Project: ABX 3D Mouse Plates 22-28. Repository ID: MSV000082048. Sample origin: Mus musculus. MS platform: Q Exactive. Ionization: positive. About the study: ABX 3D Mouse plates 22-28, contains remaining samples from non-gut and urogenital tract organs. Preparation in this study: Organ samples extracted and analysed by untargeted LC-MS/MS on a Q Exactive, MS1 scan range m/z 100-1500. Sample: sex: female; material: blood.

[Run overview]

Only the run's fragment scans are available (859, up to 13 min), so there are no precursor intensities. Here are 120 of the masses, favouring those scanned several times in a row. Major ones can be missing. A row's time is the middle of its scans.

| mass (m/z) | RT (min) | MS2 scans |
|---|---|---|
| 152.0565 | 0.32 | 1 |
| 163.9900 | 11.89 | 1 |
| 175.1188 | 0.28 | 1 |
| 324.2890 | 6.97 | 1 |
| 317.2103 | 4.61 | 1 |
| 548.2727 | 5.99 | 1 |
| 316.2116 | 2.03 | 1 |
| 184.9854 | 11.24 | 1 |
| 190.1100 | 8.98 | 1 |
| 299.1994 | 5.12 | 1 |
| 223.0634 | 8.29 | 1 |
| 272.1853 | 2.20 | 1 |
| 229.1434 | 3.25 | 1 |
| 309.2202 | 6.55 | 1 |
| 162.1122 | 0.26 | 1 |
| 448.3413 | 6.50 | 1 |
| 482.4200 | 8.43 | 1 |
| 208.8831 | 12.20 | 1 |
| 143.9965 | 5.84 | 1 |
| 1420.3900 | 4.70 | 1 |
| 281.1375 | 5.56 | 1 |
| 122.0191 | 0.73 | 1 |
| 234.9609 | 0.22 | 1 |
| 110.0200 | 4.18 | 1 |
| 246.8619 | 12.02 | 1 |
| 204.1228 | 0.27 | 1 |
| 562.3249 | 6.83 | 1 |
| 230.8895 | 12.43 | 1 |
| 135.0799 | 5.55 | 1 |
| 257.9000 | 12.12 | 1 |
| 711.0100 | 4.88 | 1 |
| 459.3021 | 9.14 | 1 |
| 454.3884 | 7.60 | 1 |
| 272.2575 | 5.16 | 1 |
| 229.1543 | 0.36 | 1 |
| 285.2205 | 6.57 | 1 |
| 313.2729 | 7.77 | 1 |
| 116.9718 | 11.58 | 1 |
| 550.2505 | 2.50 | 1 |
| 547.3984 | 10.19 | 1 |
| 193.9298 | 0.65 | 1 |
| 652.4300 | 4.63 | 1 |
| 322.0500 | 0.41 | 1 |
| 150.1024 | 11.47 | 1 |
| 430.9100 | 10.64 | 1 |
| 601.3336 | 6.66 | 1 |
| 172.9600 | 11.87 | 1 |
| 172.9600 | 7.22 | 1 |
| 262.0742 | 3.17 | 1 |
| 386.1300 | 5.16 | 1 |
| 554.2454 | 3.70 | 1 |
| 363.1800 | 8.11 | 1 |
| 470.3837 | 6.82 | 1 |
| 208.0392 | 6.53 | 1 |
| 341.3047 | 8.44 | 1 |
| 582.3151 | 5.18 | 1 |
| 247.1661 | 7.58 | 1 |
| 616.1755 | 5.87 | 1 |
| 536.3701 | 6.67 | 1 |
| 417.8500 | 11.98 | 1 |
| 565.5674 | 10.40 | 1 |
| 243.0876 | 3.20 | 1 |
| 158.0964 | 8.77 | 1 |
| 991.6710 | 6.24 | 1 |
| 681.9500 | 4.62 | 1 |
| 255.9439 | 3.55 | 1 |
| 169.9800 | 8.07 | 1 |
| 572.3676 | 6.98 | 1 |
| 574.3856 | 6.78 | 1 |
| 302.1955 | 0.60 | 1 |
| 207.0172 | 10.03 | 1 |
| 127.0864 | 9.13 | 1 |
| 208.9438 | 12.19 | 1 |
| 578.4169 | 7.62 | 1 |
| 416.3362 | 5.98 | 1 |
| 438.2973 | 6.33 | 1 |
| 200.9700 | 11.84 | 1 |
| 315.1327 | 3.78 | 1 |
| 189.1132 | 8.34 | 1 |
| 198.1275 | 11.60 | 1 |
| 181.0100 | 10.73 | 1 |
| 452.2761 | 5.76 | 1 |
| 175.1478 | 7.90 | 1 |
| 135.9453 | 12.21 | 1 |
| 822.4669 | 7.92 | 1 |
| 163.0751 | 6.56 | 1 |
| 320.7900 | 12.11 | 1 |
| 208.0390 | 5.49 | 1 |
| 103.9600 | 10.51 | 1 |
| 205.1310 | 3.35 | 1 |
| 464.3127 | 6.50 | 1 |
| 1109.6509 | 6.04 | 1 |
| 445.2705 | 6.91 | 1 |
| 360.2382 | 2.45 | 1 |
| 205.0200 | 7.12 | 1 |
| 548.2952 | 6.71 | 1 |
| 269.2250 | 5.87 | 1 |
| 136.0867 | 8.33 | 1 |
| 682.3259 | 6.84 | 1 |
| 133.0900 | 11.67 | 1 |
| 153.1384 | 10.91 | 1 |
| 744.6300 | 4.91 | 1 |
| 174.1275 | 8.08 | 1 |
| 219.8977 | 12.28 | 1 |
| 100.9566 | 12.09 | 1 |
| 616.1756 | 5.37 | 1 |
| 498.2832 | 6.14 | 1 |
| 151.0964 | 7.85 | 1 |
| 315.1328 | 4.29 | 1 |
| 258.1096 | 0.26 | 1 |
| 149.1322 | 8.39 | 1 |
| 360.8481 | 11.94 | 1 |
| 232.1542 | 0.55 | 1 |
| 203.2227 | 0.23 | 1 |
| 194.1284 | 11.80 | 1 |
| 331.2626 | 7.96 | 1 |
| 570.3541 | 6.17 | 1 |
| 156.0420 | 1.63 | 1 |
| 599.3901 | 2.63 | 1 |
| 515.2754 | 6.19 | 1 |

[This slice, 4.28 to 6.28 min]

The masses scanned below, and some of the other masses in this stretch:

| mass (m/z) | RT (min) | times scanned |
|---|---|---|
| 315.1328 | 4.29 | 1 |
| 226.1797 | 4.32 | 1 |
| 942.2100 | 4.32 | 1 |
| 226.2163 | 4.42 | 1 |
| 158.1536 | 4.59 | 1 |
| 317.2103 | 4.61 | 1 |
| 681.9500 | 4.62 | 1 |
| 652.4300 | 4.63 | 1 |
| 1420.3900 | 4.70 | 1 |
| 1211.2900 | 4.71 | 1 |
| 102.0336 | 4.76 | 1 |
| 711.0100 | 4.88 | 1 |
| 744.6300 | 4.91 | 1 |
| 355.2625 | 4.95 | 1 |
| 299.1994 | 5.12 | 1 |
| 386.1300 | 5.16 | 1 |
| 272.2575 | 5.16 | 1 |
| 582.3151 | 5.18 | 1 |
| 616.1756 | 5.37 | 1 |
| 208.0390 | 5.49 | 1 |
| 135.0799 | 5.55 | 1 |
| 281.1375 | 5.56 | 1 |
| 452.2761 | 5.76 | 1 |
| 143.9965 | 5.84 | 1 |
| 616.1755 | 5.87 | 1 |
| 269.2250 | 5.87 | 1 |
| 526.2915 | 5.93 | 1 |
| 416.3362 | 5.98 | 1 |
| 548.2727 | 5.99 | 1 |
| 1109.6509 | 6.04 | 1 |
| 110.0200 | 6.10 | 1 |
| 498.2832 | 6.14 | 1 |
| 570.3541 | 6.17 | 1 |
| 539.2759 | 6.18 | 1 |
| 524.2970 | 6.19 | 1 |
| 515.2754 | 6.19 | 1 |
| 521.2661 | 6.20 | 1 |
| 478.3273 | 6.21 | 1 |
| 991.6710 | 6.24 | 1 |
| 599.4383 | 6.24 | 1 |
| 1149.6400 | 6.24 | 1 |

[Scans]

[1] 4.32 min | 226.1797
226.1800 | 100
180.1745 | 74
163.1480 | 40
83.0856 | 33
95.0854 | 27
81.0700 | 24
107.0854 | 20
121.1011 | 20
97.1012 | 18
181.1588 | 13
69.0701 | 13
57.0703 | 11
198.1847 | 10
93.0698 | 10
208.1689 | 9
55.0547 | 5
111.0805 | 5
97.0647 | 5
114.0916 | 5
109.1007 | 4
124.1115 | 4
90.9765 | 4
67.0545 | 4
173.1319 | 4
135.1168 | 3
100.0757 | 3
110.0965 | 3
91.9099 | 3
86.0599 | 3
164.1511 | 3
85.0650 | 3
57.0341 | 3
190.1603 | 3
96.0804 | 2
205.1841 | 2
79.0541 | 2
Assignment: The ion is C13H24NO2+. (p = 1.00).
Assigned peaks: 226.1800: C13H24NO2+ (precursor) | 208.1689: C13H22NO+ (loss of H2O) | 198.1847: C12H24NO+ (loss of CO) | 181.1588: C12H21O+ (loss of CH3NO) | 180.1745: C12H22N+ (loss of CH2O2) | 173.1319: C13H17+ (loss of 2 H2O + NH3) | 163.1480: C12H19+ (loss of CH5NO2) | 135.1168: C10H15+ (loss of C3H9NO2) | 124.1115: C8H14N+ | 121.1011: C9H13+ | 114.0916: C6H12NO+ | 111.0805: C7H11O+ | 110.0965: C7H12N+ | 109.1007: C8H13+ | 107.0854: C8H11+ | 100.0757: C5H10NO+ | 97.1012: C7H13+ | 97.0647: C6H9O+ | 95.0854: C7H11+ | 93.0698: C7H9+ | 83.0856: C6H11+ | 81.0700: C6H9+ | 69.0701: C5H9+ | 67.0545: C5H7+ | 57.0703: C4H9+ | 55.0547: C4H7+
Chance of each structure: 13-amino-13-oxotridecanoic acid, NC(=O)CCCCCCCCCCCC(=O)O as [M+H-H2O]+ (in silico) (0.09) | azacyclotetradecane-2,14-dione, O=C1CCCCCCCCCCCC(=O)N1 as [M+H]+ (0.03) | 12-(methylamino)-12-oxododecanoic acid, CNC(=O)CCCCCCCCCCC(=O)O as [M+H-H2O]+ (0.03) | not listed (0.85)

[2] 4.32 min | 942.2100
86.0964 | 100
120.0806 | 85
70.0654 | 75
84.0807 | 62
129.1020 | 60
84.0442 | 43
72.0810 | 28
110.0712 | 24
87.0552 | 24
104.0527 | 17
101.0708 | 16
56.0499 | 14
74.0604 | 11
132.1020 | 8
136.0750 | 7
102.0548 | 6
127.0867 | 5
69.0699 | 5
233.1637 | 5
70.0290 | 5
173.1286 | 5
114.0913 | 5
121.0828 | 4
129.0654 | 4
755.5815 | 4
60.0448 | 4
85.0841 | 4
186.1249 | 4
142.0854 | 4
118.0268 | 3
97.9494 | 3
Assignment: By mass alone: 132.1020 C6H14NO2+, 129.1020 C6H13N2O+, 127.0867 C6H11N2O+, 120.0806 C8H10N+, 110.0712 C5H8N3+, 102.0548 C4H8NO2+, 101.0708 C4H9N2O+, 87.0552 C3H7N2O+, 86.0964 C5H12N+, 84.0807 C5H10N+, 84.0442 C4H6NO+, 74.0604 C3H8NO+, 72.0810 C4H10N+, 70.0654 C4H8N+, 56.0499 C3H6N+. Often a marker: 120.0806 (phenylalanine immonium), 110.0712 (histidine immonium), 86.0964 (leucine or isoleucine immonium); isomers are possible. Formula: undetermined. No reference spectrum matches.

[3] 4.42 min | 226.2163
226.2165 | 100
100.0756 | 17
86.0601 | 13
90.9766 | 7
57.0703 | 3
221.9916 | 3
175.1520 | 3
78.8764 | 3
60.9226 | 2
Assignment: The ion is C14H28NO+. (p = 0.98).
Assigned peaks: 226.2165: C14H28NO+ (precursor) | 100.0756: C5H10NO+ | 86.0601: C4H8NO+ | 57.0703: C4H9+

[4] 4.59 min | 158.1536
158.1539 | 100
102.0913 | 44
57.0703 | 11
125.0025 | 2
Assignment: Ion C9H20NO+, likely [M+H]+ of C9H19NO; structure open. (p = 0.98).
Assigned peaks: 158.1539: C9H20NO+ (precursor) | 102.0913: C5H12NO+ (loss of C4H8) | 57.0703: C4H9+

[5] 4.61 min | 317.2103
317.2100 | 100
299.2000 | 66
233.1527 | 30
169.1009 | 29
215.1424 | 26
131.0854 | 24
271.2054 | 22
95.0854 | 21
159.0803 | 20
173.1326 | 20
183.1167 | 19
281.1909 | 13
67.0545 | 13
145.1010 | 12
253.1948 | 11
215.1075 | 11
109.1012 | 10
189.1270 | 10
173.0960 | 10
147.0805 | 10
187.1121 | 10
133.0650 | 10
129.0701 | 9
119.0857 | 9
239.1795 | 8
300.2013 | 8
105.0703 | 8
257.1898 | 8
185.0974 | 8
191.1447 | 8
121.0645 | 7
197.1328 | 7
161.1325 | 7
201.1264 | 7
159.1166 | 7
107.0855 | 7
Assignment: The ion is C20H29O3+. (p = 1.00).
Assigned peaks: 317.2100: C20H29O3+ (precursor) | 299.2000: C20H27O2+ (loss of H2O) | 271.2054: C19H27O+ (loss of CH2O2) | 257.1898: C18H25O+ (loss of C2H4O2) | 253.1948: C19H25+ (loss of CH2O2 + H2O) | 239.1795: C18H23+ (loss of C2H6O3) | 233.1527: C15H21O2+ (loss of C5H8O) | 215.1424: C15H19O+ | 201.1264: C14H17O+ | 197.1328: C15H17+ | 189.1270: C13H17O+ | 187.1121: C13H15O+ | 183.1167: C14H15+ | 173.1326: C13H17+ | 173.0960: C12H13O+ | 169.1009: C13H13+ | 161.1325: C12H17+ | 159.1166: C12H15+ | 159.0803: C11H11O+ | 147.0805: C10H11O+ | 145.1010: C11H13+ | 133.0650: C9H9O+ | 131.0854: C10H11+ | 129.0701: C10H9+ | 121.0645: C8H9O+ | 119.0857: C9H11+ | 109.1012: C8H13+ | 107.0855: C8H11+ | 105.0703: C8H9+ | 95.0854: C7H11+ | 67.0545: C5H7+

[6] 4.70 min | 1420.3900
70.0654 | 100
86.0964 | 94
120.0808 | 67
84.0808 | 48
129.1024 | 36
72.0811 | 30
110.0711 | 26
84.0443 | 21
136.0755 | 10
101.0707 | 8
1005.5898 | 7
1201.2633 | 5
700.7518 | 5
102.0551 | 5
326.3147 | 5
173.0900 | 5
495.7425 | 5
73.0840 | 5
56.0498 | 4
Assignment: By mass alone: 136.0755 C8H10NO+, 129.1024 C6H13N2O+, 120.0808 C8H10N+, 110.0711 C5H8N3+, 102.0551 C4H8NO2+, 101.0707 C4H9N2O+, 86.0964 C5H12N+, 84.0808 C5H10N+, 84.0443 C4H6NO+, 72.0811 C4H10N+, 70.0654 C4H8N+. Often a marker: 120.0808 (phenylalanine immonium), 110.0711 (histidine immonium), 86.0964 (leucine or isoleucine immonium); isomers are possible. Formula: undetermined. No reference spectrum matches.

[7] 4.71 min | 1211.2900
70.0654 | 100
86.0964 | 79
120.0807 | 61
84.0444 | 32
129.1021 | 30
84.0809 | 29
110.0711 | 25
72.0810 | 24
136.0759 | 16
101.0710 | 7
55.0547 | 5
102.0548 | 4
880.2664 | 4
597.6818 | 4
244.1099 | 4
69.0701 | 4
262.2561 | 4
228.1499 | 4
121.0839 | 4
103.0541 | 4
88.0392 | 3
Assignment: By mass alone: 136.0759 C8H10NO+, 129.1021 C6H13N2O+, 120.0807 C8H10N+, 110.0711 C5H8N3+, 101.0710 C4H9N2O+, 86.0964 C5H12N+, 84.0809 C5H10N+, 84.0444 C4H6NO+, 72.0810 C4H10N+, 70.0654 C4H8N+, 55.0547 C4H7+. Often a marker: 136.0759 (tyrosine immonium), 120.0807 (phenylalanine immonium), 110.0711 (histidine immonium); isomers are possible. Formula: undetermined. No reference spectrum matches.

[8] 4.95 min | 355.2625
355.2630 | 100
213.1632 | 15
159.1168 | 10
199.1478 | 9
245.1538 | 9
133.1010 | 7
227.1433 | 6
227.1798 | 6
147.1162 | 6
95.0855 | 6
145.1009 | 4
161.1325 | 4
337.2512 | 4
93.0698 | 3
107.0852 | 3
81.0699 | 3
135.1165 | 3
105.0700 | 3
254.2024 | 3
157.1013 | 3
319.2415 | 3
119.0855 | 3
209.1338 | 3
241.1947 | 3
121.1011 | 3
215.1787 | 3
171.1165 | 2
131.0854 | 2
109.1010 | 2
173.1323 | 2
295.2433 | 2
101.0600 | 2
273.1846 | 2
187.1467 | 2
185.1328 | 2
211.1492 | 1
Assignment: The ion is C24H35O2+. (p = 1.00). Class: Steroids and steroid derivatives.
Assigned peaks: 355.2630: C24H35O2+ (precursor) | 337.2512: C24H33O+ (loss of H2O) | 319.2415: C24H31+ (loss of 2 H2O) | 273.1846: C18H25O2+ (loss of C6H10) | 254.2024: C19H26+• | 245.1538: C16H21O2+ | 241.1947: C18H25+ | 227.1798: C17H23+ | 227.1433: C16H19O+ | 215.1787: C16H23+ | 213.1632: C16H21+ | 199.1478: C15H19+ | 185.1328: C14H17+ | 173.1323: C13H17+ | 171.1165: C13H15+ | 161.1325: C12H17+ | 159.1168: C12H15+ | 157.1013: C12H13+ | 147.1162: C11H15+ | 145.1009: C11H13+ | 135.1165: C10H15+ | 133.1010: C10H13+ | 131.0854: C10H11+ | 121.1011: C9H13+ | 119.0855: C9H11+ | 109.1010: C8H13+ | 107.0852: C8H11+ | 105.0700: C8H9+ | 101.0600: C5H9O2+ | 95.0855: C7H11+ | 93.0698: C7H9+ | 81.0699: C6H9+

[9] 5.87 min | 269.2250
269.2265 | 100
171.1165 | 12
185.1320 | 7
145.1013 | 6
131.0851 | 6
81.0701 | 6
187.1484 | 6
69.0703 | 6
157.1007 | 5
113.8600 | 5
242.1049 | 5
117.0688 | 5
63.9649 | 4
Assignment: The ion is C20H29+. A better scan would help confirm this. (p = 0.94).
Assigned peaks: 269.2265: C20H29+ (precursor) | 187.1484: C14H19+ (loss of C6H10) | 185.1320: C14H17+ (loss of C6H12) | 171.1165: C13H15+ (loss of C7H14) | 157.1007: C12H13+ | 145.1013: C11H13+ | 131.0851: C10H11+ | 117.0688: C9H9+ | 81.0701: C6H9+ | 69.0703: C5H9+

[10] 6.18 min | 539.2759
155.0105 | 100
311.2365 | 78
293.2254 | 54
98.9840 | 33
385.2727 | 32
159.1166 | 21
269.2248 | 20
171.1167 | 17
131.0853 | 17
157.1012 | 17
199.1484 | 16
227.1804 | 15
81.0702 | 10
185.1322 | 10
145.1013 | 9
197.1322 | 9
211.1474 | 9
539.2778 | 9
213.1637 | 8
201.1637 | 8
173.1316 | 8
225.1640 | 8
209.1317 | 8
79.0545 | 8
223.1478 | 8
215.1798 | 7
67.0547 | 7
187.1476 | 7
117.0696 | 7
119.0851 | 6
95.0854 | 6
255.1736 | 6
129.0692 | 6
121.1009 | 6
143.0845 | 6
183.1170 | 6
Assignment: By mass alone: 171.1167 C13H15+, 159.1166 C12H15+, 157.1012 C12H13+, 145.1013 C11H13+, 131.0853 C10H11+, 129.0692 C10H9+, 121.1009 C9H13+, 119.0851 C9H11+, 117.0696 C9H9+, 95.0854 C7H11+, 81.0702 C6H9+, 79.0545 C6H7+, 67.0547 C5H7+. Formula: undetermined. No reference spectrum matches.

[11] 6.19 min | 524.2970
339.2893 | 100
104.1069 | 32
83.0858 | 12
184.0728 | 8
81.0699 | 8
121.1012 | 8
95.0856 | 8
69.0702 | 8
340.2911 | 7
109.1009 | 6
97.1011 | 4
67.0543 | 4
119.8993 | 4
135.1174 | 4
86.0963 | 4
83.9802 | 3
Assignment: Best ion formula, uncertain: C24H47NO9P+. (p = 0.52). Class: Glycerophospholipids.
Assigned peaks: 339.2893: C21H39O3+ | 184.0728: C5H15NO4P+ | 121.1012: C9H13+ | 109.1009: C8H13+ | 104.1069: C5H14NO+ | 97.1011: C7H13+ | 95.0856: C7H11+ | 83.0858: C6H11+ | 81.0699: C6H9+ | 69.0702: C5H9+ | 67.0543: C5H7+

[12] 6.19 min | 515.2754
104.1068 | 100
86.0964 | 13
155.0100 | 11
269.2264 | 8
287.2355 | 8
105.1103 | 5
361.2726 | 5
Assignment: By mass alone: 104.1068 C5H14NO+, 86.0964 C5H12N+. Often a marker: 104.1068 (choline); isomers are possible. Formula: undetermined. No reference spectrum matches.

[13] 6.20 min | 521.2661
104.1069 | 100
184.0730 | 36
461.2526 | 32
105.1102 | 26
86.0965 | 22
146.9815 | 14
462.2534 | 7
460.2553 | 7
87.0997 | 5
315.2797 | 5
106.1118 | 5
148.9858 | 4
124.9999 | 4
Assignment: Best ion formula, uncertain: C22H44NNaO9P+. What was isolated is the M+1 isotope of that ion. (p = 0.56)

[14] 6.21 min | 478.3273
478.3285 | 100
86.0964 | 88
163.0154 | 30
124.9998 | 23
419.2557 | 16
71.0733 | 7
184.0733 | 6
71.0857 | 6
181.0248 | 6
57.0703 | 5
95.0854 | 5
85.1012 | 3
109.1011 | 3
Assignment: Probably LPC 16:0, C24H50NO7P, as [M+H-H2O]+. (p = 0.82).
Assigned peaks: 478.3285: C24H49NO6P+ (precursor) | 419.2557: C21H40O6P+ (loss of C3H9N) | 184.0733: C5H15NO4P+ | 163.0154: C5H8O4P+ | 124.9998: C2H6O4P+ | 95.0854: C7H11+ | 86.0964: C5H12N+ | 71.0857: C5H11+ | 57.0703: C4H9+

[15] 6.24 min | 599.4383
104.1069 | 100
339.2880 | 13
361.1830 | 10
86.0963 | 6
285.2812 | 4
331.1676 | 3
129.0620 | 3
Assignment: By mass alone: 104.1069 C5H14NO+, 86.0963 C5H12N+. Often a marker: 104.1069 (choline); isomers are possible. Formula: undetermined. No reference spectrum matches.

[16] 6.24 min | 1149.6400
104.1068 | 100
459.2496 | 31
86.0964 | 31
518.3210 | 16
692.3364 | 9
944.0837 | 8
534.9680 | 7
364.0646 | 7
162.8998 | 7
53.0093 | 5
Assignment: By mass alone: 104.1068 C5H14NO+, 86.0964 C5H12N+. Often a marker: 104.1068 (choline), 86.0964 (leucine or isoleucine immonium); isomers are possible. Formula: undetermined. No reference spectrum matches.

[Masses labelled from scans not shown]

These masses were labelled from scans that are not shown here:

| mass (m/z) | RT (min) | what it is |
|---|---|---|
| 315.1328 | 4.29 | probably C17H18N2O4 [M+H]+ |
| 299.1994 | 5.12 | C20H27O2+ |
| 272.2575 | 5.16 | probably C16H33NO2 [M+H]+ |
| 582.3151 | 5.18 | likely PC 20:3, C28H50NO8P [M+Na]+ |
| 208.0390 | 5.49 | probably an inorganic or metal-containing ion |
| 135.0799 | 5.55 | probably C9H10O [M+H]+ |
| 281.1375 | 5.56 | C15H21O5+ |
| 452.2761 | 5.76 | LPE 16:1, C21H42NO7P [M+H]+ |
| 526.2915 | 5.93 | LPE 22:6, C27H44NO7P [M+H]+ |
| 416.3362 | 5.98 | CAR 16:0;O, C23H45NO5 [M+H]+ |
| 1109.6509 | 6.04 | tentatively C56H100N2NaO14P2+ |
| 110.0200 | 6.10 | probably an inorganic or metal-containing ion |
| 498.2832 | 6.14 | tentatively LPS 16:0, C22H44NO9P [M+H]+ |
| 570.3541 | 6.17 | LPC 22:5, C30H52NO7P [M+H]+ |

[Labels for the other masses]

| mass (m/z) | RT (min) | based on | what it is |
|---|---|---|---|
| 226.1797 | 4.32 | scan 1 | C13H24NO2+ |
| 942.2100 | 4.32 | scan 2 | no label |
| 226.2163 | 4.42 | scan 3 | C14H28NO+ |
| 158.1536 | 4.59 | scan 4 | probably C9H19NO [M+H]+ |
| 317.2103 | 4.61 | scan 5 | C20H29O3+ |
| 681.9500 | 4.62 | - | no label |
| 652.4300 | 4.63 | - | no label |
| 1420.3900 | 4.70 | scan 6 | no label |
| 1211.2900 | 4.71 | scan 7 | no label |
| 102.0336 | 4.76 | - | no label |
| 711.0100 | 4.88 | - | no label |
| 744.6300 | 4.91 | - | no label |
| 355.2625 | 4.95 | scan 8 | C24H35O2+ |
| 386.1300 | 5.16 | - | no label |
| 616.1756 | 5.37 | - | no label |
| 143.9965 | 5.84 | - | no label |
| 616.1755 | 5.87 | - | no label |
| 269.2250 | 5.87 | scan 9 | probably C20H29+ |
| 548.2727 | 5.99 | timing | probably [M+Na]+ of the molecule that gives 526.2915 (LPE 22:6) |
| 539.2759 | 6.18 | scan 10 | no label |
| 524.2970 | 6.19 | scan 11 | tentatively C24H47NO9P+ |
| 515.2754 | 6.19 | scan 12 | no label |
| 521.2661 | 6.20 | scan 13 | perhaps an isotope peak of C22H44NNaO9P+ |
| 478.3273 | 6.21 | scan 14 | likely LPC 16:0, C24H50NO7P [M+H-H2O]+ |
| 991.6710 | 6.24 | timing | probably [2M+H]+ of the molecule that gives 478.3273 (likely LPC 16:0) |
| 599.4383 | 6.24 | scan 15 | no label |
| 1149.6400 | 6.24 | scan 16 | no label |

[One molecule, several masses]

- At 5.93 min, 2 masses probably come from one molecule, LPE 22:6 (C27H44NO7P): 526.2915 [M+H]+ and 548.2727 [M+Na]+.
- At 6.21 min, 2 masses probably come from one molecule, likely LPC 16:0 (C24H50NO7P): 478.3273 [M+H-H2O]+ and 991.6710 [2M+H]+.